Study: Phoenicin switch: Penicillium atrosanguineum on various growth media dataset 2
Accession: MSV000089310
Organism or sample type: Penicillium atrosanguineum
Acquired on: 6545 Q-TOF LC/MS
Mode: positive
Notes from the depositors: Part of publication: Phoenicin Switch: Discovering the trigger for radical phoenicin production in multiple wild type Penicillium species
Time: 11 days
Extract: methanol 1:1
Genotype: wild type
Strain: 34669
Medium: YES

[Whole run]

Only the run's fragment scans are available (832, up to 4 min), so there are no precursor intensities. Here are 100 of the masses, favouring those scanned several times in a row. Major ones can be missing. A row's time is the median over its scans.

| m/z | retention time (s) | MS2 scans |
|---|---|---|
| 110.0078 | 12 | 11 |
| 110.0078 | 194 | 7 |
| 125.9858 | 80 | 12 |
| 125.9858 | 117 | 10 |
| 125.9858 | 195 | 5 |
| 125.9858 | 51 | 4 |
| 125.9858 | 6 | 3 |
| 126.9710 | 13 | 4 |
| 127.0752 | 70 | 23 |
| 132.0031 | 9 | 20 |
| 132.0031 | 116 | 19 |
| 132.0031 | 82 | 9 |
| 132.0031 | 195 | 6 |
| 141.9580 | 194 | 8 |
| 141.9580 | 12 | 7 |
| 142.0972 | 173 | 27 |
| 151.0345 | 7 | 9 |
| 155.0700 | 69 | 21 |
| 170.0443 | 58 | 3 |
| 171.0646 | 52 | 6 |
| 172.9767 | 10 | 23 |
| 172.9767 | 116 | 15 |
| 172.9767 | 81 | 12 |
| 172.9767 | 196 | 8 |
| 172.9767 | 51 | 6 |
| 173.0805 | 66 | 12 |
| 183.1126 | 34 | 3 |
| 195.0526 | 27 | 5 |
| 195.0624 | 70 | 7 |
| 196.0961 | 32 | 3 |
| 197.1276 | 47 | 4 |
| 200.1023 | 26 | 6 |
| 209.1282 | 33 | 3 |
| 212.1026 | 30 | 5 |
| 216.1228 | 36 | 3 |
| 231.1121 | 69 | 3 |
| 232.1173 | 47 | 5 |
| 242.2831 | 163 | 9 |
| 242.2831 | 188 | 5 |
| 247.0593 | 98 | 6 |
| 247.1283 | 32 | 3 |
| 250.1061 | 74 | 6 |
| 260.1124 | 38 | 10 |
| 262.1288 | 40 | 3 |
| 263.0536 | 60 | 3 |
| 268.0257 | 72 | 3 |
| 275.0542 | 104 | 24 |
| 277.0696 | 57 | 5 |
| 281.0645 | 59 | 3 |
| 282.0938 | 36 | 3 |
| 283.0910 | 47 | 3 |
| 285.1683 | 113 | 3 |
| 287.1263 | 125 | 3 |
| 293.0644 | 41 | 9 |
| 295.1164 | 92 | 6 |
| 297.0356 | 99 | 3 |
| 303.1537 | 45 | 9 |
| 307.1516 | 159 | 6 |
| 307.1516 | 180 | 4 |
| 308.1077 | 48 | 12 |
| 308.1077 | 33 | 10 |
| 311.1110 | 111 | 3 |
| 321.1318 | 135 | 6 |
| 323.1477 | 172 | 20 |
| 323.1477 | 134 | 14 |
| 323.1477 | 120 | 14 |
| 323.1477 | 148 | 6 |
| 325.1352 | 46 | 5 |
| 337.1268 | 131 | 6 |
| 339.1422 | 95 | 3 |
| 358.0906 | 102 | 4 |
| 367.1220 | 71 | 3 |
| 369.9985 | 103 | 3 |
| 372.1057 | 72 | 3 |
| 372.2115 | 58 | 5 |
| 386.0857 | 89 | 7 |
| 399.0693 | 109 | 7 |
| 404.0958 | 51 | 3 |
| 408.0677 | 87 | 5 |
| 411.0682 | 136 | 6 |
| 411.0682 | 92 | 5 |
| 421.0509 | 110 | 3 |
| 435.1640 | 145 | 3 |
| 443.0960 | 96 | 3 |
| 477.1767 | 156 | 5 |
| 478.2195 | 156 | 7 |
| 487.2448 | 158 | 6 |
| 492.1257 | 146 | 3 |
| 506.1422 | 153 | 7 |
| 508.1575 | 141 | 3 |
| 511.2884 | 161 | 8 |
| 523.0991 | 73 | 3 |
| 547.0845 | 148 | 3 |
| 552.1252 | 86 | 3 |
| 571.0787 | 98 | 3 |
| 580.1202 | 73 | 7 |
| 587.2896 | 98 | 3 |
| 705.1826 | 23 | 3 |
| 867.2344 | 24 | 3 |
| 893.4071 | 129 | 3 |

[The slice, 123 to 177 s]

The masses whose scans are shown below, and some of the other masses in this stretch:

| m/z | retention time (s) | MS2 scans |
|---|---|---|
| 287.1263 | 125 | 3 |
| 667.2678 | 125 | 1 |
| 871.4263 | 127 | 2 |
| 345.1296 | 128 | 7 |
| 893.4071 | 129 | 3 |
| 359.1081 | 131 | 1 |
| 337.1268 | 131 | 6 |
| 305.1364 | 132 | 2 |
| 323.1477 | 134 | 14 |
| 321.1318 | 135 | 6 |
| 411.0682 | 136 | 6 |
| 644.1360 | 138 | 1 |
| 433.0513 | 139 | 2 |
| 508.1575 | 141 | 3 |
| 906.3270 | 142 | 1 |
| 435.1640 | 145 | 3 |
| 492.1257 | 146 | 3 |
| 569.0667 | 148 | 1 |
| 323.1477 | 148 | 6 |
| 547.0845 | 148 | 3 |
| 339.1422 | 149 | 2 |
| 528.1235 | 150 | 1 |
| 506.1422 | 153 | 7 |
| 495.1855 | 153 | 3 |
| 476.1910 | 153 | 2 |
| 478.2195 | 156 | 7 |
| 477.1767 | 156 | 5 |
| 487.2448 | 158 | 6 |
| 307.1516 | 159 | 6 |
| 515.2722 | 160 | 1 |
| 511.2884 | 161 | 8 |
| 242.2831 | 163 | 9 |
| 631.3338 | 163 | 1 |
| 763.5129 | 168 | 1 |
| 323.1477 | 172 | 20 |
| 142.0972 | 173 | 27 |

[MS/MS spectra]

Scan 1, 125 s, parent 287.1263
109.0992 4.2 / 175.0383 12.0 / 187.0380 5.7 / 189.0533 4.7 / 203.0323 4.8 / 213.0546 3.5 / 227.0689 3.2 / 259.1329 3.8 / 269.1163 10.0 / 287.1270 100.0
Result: Composition C17H19O4+; not identified further. Estimated probability 0.99.
Fragment ions: 109.0992 = C8H13+ (C9H6O4 lost) | 175.0383 = C10H7O3+ (C7H12O lost) | 187.0380 = C11H7O3+ (C6H12O lost) | 189.0533 = C11H9O3+ (C6H10O lost) | 203.0323 = C11H7O4+ (C6H12 lost) | 213.0546 = C13H9O3+ (C4H10O lost) | 227.0689 = C14H11O3+ (C3H8O lost) | 259.1329 = C16H19O3+ (CO lost) | 269.1163 = C17H17O3+ (H2O lost) | 287.1270 = C17H19O4+ (precursor)

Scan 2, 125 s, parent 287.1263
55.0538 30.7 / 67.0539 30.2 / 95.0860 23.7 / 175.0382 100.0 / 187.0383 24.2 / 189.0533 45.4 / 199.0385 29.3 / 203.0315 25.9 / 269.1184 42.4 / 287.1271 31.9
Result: Tentative composition C17H19O4+. Estimated probability 0.80.
Fragment ions: 55.0538 = C4H7+ | 67.0539 = C5H7+ | 95.0860 = C7H11+ (C10H8O4 lost) | 175.0382 = C10H7O3+ (C7H12O lost) | 187.0383 = C11H7O3+ (C6H12O lost) | 189.0533 = C11H9O3+ (C6H10O lost) | 199.0385 = C12H7O3+ (C5H12O lost) | 203.0315 = C11H7O4+ (C6H12 lost) | 269.1184 = C17H17O3+ (H2O lost) | 287.1271 = C17H19O4+ (precursor)

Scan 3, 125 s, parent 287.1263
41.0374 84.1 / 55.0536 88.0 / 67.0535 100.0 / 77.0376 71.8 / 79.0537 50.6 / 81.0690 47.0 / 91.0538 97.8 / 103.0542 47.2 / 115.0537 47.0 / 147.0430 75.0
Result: Tentative composition C17H19O4+. Estimated probability 0.77.
Fragment ions: 41.0374 = C3H5+ | 55.0536 = C4H7+ | 67.0535 = C5H7+ | 77.0376 = C6H5+ | 79.0537 = C6H7+ | 81.0690 = C6H9+ | 91.0538 = C7H7+ (C10H12O4 lost) | 103.0542 = C8H7+ (C9H12O4 lost) | 115.0537 = C9H7+ (C8H12O4 lost) | 147.0430 = C9H7O2+ (C8H12O2 lost)

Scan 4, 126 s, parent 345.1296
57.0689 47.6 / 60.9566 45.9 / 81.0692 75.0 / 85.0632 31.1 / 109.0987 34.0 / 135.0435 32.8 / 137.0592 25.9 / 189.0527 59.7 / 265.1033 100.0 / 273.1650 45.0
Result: Tentative composition C17H22NaO6+. Another ion of the same compound would help confirm this. Estimated probability 0.74.
Fragment ions: 57.0689 = C4H9+ | 81.0692 = C6H9+ | 85.0632 = C5H9O+ | 135.0435 = C8H7O2+ | 137.0592 = C8H9O2+

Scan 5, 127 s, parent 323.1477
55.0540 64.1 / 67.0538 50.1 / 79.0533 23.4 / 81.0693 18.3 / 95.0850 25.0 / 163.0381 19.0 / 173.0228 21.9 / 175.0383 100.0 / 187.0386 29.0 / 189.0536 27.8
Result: Reads as metal adduct ion. Estimated probability 0.61.

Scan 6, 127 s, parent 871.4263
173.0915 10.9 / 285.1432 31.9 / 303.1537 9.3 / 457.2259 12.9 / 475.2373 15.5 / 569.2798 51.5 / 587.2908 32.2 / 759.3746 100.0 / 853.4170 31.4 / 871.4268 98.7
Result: Likely formula C39H62N6O16 ([M+H]+, ion C39H63N6O16+). Estimated probability 0.92.
Fragment ions: 173.0915 = C7H13N2O3+ | 853.4170 = C39H61N6O15+ (H2O lost) | 871.4268 = C39H63N6O16+ (precursor)
Ranked candidates for C39H62N6O16 [M+H]+: CC(=O)NC(CCCN(O)C(=O)C=C(C)CCOC(=O)C(CCCN(O)C(=O)C=C(C)CCOC(=O)C(CCCN(O)C(=O)C=C(C)CCO)NC(C)=O)NC(C)=O)C(=O)O (in silico): 0.22 | something else: 0.78

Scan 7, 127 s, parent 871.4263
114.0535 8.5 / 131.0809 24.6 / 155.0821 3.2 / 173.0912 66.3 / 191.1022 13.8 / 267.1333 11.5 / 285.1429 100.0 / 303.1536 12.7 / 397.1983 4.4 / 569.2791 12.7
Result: Likely formula C39H62N6O16 ([M+H]+, ion C39H63N6O16+). A better scan would help confirm this. Estimated probability 0.86.
Fragment ions: 131.0809 = C5H11N2O2+ | 173.0912 = C7H13N2O3+
Ranked candidates for C39H62N6O16 [M+H]+: CC(=O)NC(CCCN(O)C(=O)C=C(C)CCOC(=O)C(CCCN(O)C(=O)C=C(C)CCOC(=O)C(CCCN(O)C(=O)C=C(C)CCO)NC(C)=O)NC(C)=O)C(=O)O (in silico): 0.18 | something else: 0.82

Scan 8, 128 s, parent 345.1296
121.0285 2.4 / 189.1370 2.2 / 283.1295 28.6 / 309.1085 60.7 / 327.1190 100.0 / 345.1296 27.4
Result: Tentative composition C17H22NaO6+. Another ion of the same compound would help confirm this. Estimated probability 0.70.
Fragment ions: 283.1295 = C16H20NaO3+ (CH2O3 lost) | 327.1190 = C17H20NaO5+ (H2O lost) | 345.1296 = C17H22NaO6+ (precursor)

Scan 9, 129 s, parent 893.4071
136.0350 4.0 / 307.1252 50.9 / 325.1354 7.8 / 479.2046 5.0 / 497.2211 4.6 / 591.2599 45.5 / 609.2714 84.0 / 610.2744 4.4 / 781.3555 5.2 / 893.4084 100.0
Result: Elutes with scan 6, and the two masses fit one molecule, C39H62N6O16, as [M+H]+ there and [M+Na]+ here. The ion is then C39H62N6NaO16+.
Ranked candidates for C39H62N6O16 [M+Na]+: CC(=O)NC(CCCN(O)C(=O)C=C(C)CCOC(=O)C(CCCN(O)C(=O)C=C(C)CCOC(=O)C(CCCN(O)C(=O)C=C(C)CCO)NC(C)=O)NC(C)=O)C(=O)O (in silico): 0.22 | something else: 0.78

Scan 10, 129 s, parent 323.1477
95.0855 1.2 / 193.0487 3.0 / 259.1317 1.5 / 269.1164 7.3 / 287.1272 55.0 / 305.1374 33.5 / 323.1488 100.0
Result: Likely formula C17H22O6 ([M+H]+, ion C17H23O6+). Estimated probability 0.87.
Fragment ions: 193.0487 = C10H9O4+ (C7H14O2 lost) | 269.1164 = C17H17O3+ (3 H2O lost) | 287.1272 = C17H19O4+ (2 H2O lost) | 305.1374 = C17H21O5+ (H2O lost) | 323.1488 = C17H23O6+ (precursor)

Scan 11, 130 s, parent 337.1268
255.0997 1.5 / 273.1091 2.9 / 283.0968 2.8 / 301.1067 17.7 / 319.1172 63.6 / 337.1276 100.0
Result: Likely formula C17H20O7 ([M+H]+, ion C17H21O7+). Estimated probability 0.96.
Fragment ions: 273.1091 = C16H17O4+ (CH2O2 + H2O lost) | 283.0968 = C17H15O4+ (3 H2O lost) | 301.1067 = C17H17O5+ (2 H2O lost) | 319.1172 = C17H19O6+ (H2O lost) | 337.1276 = C17H21O7+ (precursor)

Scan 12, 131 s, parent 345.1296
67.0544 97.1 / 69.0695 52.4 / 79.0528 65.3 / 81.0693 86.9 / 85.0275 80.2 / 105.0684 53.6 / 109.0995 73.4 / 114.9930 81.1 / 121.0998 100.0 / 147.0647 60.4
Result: Likely formula C17H22O6 ([M+Na]+, ion C17H22NaO6+). Another ion of the same compound would help confirm this. Estimated probability 0.86.
Fragment ions: 67.0544 = C5H7+ | 69.0695 = C5H9+ | 81.0693 = C6H9+ | 147.0647 = C6H11O4+ (C11H11NaO2 lost)

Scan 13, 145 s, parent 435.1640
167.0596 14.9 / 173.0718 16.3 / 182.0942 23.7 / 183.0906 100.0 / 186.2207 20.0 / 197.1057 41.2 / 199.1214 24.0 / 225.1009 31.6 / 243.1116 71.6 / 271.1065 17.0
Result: Tentative: Tryptoquivaline Q (C23H22N4O5, [M+H]+), n1(C(CC2(O)c3ccccc3N3C(=O)C(C)(C)NC32)C(=O)O)cnc2ccccc2c1=O, or a close isomer.
Fragment ions: 167.0596 = C11H7N2+ | 173.0718 = C10H9N2O+ | 182.0942 = C13H12N+ | 183.0906 = C12H11N2+ | 197.1057 = C13H13N2+ | 199.1214 = C13H15N2+ | 225.1009 = C14H13N2O+ | 243.1116 = C14H15N2O2+ (C9H8N2O3 lost) | 271.1065 = C15H15N2O3+ (C8H8N2O2 lost)

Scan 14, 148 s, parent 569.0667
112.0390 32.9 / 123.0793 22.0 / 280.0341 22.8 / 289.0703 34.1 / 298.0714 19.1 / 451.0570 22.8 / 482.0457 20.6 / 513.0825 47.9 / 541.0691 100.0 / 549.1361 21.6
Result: Likely formula C28H18O12 ([M+Na]+, ion C28H18NaO12+). Another ion of the same compound would help confirm this. Estimated probability 0.92.
Fragment ions: 541.0691 = C27H18NaO11+ (CO lost)

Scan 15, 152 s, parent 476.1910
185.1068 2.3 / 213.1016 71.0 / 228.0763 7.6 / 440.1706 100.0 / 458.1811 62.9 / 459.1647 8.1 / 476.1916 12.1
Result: Likely formula C25H25N5O5 ([M+H]+, ion C25H26N5O5+). Estimated probability 0.96.
Fragment ions: 213.1016 = C13H13N2O+ | 228.0763 = C12H10N3O2+ | 440.1706 = C25H22N5O3+ (2 H2O lost) | 458.1811 = C25H24N5O4+ (H2O lost) | 459.1647 = C25H23N4O5+ (NH3 lost) | 476.1916 = C25H26N5O5+ (precursor)
Ranked candidates for C25H25N5O5 [M+H]+: CC1(C)NC2N(C1=O)c1ccccc1C2(O)CC1C(=O)NC(C)(O)c2nc3ccccc3c(=O)n21 (in silico): 0.19 | something else: 0.81

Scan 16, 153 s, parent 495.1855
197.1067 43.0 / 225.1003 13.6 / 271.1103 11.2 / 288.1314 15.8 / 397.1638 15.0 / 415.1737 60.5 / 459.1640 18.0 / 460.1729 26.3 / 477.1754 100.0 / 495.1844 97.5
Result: Likely formula C25H26N4O7 ([M+H]+, ion C25H27N4O7+). Estimated probability 0.90.
Fragment ions: 197.1067 = C13H13N2+ | 225.1003 = C14H13N2O+ | 271.1103 = C20H15O+ | 288.1314 = C15H18N3O3+ | 459.1640 = C25H23N4O5+ (2 H2O lost) | 477.1754 = C25H25N4O6+ (H2O lost) | 495.1844 = C25H27N4O7+ (precursor)

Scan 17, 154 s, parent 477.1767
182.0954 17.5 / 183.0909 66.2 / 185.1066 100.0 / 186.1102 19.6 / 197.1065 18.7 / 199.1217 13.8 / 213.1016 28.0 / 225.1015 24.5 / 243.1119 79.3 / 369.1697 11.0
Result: Appears at about the same time as scan 16, and the two masses fit one molecule, C25H26N4O7, as [M+H]+ there and [M+H-H2O]+ here. So this ion is probably C25H25N4O6+.
Fragment ions: 182.0954 = C13H12N+ | 183.0909 = C12H11N2+ | 185.1066 = C12H13N2+ | 197.1065 = C13H13N2+ | 199.1217 = C13H15N2+ | 213.1016 = C13H13N2O+ | 225.1015 = C14H13N2O+ | 243.1119 = C14H15N2O2+

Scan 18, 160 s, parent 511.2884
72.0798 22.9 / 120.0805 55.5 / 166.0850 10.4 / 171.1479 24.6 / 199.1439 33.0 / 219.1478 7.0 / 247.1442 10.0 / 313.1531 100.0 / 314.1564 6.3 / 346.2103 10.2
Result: Likely formula C28H38N4O5 ([M+H]+, ion C28H39N4O5+). Estimated probability 0.99.
Fragment ions: 72.0798 = C4H10N+ | 120.0805 = C8H10N+ | 166.0850 = C9H12NO2+ | 171.1479 = C9H19N2O+ | 199.1439 = C10H19N2O2+ | 219.1478 = C13H19N2O+ | 247.1442 = C14H19N2O2+ | 346.2103 = C19H28N3O3+ (C9H11NO2 lost)
Ranked candidates for C28H38N4O5 [M+H]+: CC(C)C(N)C(=O)NC(C(=O)NC(Cc1ccccc1)C(=O)NC(Cc1ccccc1)C(=O)O)C(C)C (in silico): 0.20 | Bilaid A, CC(C)C(NC(=O)C(N)Cc1ccccc1)C(=O)NC(C(=O)NC(Cc1ccccc1)C(=O)O)C(C)C: 0.03 | something else: 0.77

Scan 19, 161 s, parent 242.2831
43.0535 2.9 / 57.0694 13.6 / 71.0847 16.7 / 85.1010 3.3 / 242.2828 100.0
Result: Composition C16H36N+; not identified further. Estimated probability 1.00.
Fragment ions: 43.0535 = C3H7+ (C13H29N lost) | 57.0694 = C4H9+ (C12H27N lost) | 71.0847 = C5H11+ (C11H25N lost) | 85.1010 = C6H13+ (C10H23N lost) | 242.2828 = C16H36N+ (precursor)

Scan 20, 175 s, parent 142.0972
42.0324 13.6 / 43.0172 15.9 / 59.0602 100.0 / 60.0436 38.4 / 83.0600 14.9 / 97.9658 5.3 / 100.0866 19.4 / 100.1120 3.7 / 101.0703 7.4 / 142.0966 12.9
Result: Likely formula C6H11N3O ([M+H]+, ion C6H12N3O+). Estimated probability 0.92.
Fragment ions: 42.0324 = C2H4N+ (C4H8N2O lost) | 43.0172 = C2H3O+ (C4H9N3 lost) | 59.0602 = C2H7N2+ (C4H5NO lost) | 60.0436 = C2H6NO+ (C4H6N2 lost) | 83.0600 = C4H7N2+ (C2H5NO lost) | 100.0866 = C4H10N3+ (C2H2O lost) | 101.0703 = C4H9N2O+ (C2H3N lost) | 142.0966 = C6H12N3O+ (precursor)

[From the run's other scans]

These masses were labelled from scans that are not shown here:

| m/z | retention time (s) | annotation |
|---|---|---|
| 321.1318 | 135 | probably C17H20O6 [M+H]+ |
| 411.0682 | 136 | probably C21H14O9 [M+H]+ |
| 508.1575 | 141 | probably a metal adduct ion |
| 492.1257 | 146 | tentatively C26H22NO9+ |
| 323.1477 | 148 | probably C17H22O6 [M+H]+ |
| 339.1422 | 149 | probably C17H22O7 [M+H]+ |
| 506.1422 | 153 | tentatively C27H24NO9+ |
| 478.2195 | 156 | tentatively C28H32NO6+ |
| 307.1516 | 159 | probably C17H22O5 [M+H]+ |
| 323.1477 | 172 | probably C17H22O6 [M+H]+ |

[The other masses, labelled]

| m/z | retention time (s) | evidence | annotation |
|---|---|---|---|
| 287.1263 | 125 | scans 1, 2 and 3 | C17H19O4+ |
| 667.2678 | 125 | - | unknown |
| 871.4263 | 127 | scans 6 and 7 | probably C39H62N6O16 [M+H]+ |
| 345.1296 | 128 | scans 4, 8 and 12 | probably C17H22O6 [M+Na]+ |
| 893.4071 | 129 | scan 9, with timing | probably [M+Na]+ of the molecule that gives 871.4263 (C39H62N6O16) |
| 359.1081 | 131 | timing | probably [M+Na]+ of the molecule that gives 337.1268 (C17H20O7) |
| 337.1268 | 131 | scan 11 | probably C17H20O7 [M+H]+ |
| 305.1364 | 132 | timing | probably [M+H-H2O]+ of the molecule that gives 323.1477 (C17H22O6) |
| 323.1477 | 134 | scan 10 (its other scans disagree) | probably C17H22O6 [M+H]+ |
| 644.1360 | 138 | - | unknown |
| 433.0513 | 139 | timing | probably [M+Na]+ of the molecule that gives 411.0682 (C21H14O9) |
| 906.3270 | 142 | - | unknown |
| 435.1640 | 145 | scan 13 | tentatively Tryptoquivaline Q or an isomer, C23H22N4O5 [M+H]+ |
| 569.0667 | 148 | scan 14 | probably C28H18O12 [M+Na]+ |
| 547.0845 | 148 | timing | probably [M+H]+ of the molecule that gives 569.0667 (C28H18O12) |
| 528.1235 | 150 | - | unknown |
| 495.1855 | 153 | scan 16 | probably C25H26N4O7 [M+H]+ |
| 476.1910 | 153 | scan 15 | probably C25H25N5O5 [M+H]+ |
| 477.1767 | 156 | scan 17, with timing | probably [M+H-H2O]+ of the molecule that gives 495.1855 (C25H26N4O7) |
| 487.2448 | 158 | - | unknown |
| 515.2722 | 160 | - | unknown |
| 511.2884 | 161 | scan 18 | probably C28H38N4O5 [M+H]+ |
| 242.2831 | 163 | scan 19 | C16H36N+ |
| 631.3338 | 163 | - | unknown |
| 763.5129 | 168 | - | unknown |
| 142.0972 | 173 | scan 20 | probably C6H11N3O [M+H]+ |

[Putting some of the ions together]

- At 127 s, 2 masses probably come from one molecule, C39H62N6O16: 871.4263 [M+H]+ and 893.4071 [M+Na]+.
- At 131 s, 2 masses probably come from one molecule, C17H20O7: 337.1268 [M+H]+ and 359.1081 [M+Na]+.
- At 134 s, 2 masses probably come from one molecule, C17H22O6: 323.1477 [M+H]+ and 305.1364 [M+H-H2O]+.
- At 136 s, 2 masses probably come from one molecule, C21H14O9: 411.0682 [M+H]+ and 433.0513 [M+Na]+.
- At 148 s, 2 masses probably come from one molecule, C28H18O12: 569.0667 [M+Na]+ and 547.0845 [M+H]+.
- At 153 s, 2 masses probably come from one molecule, C25H26N4O7: 495.1855 [M+H]+ and 477.1767 [M+H-H2O]+.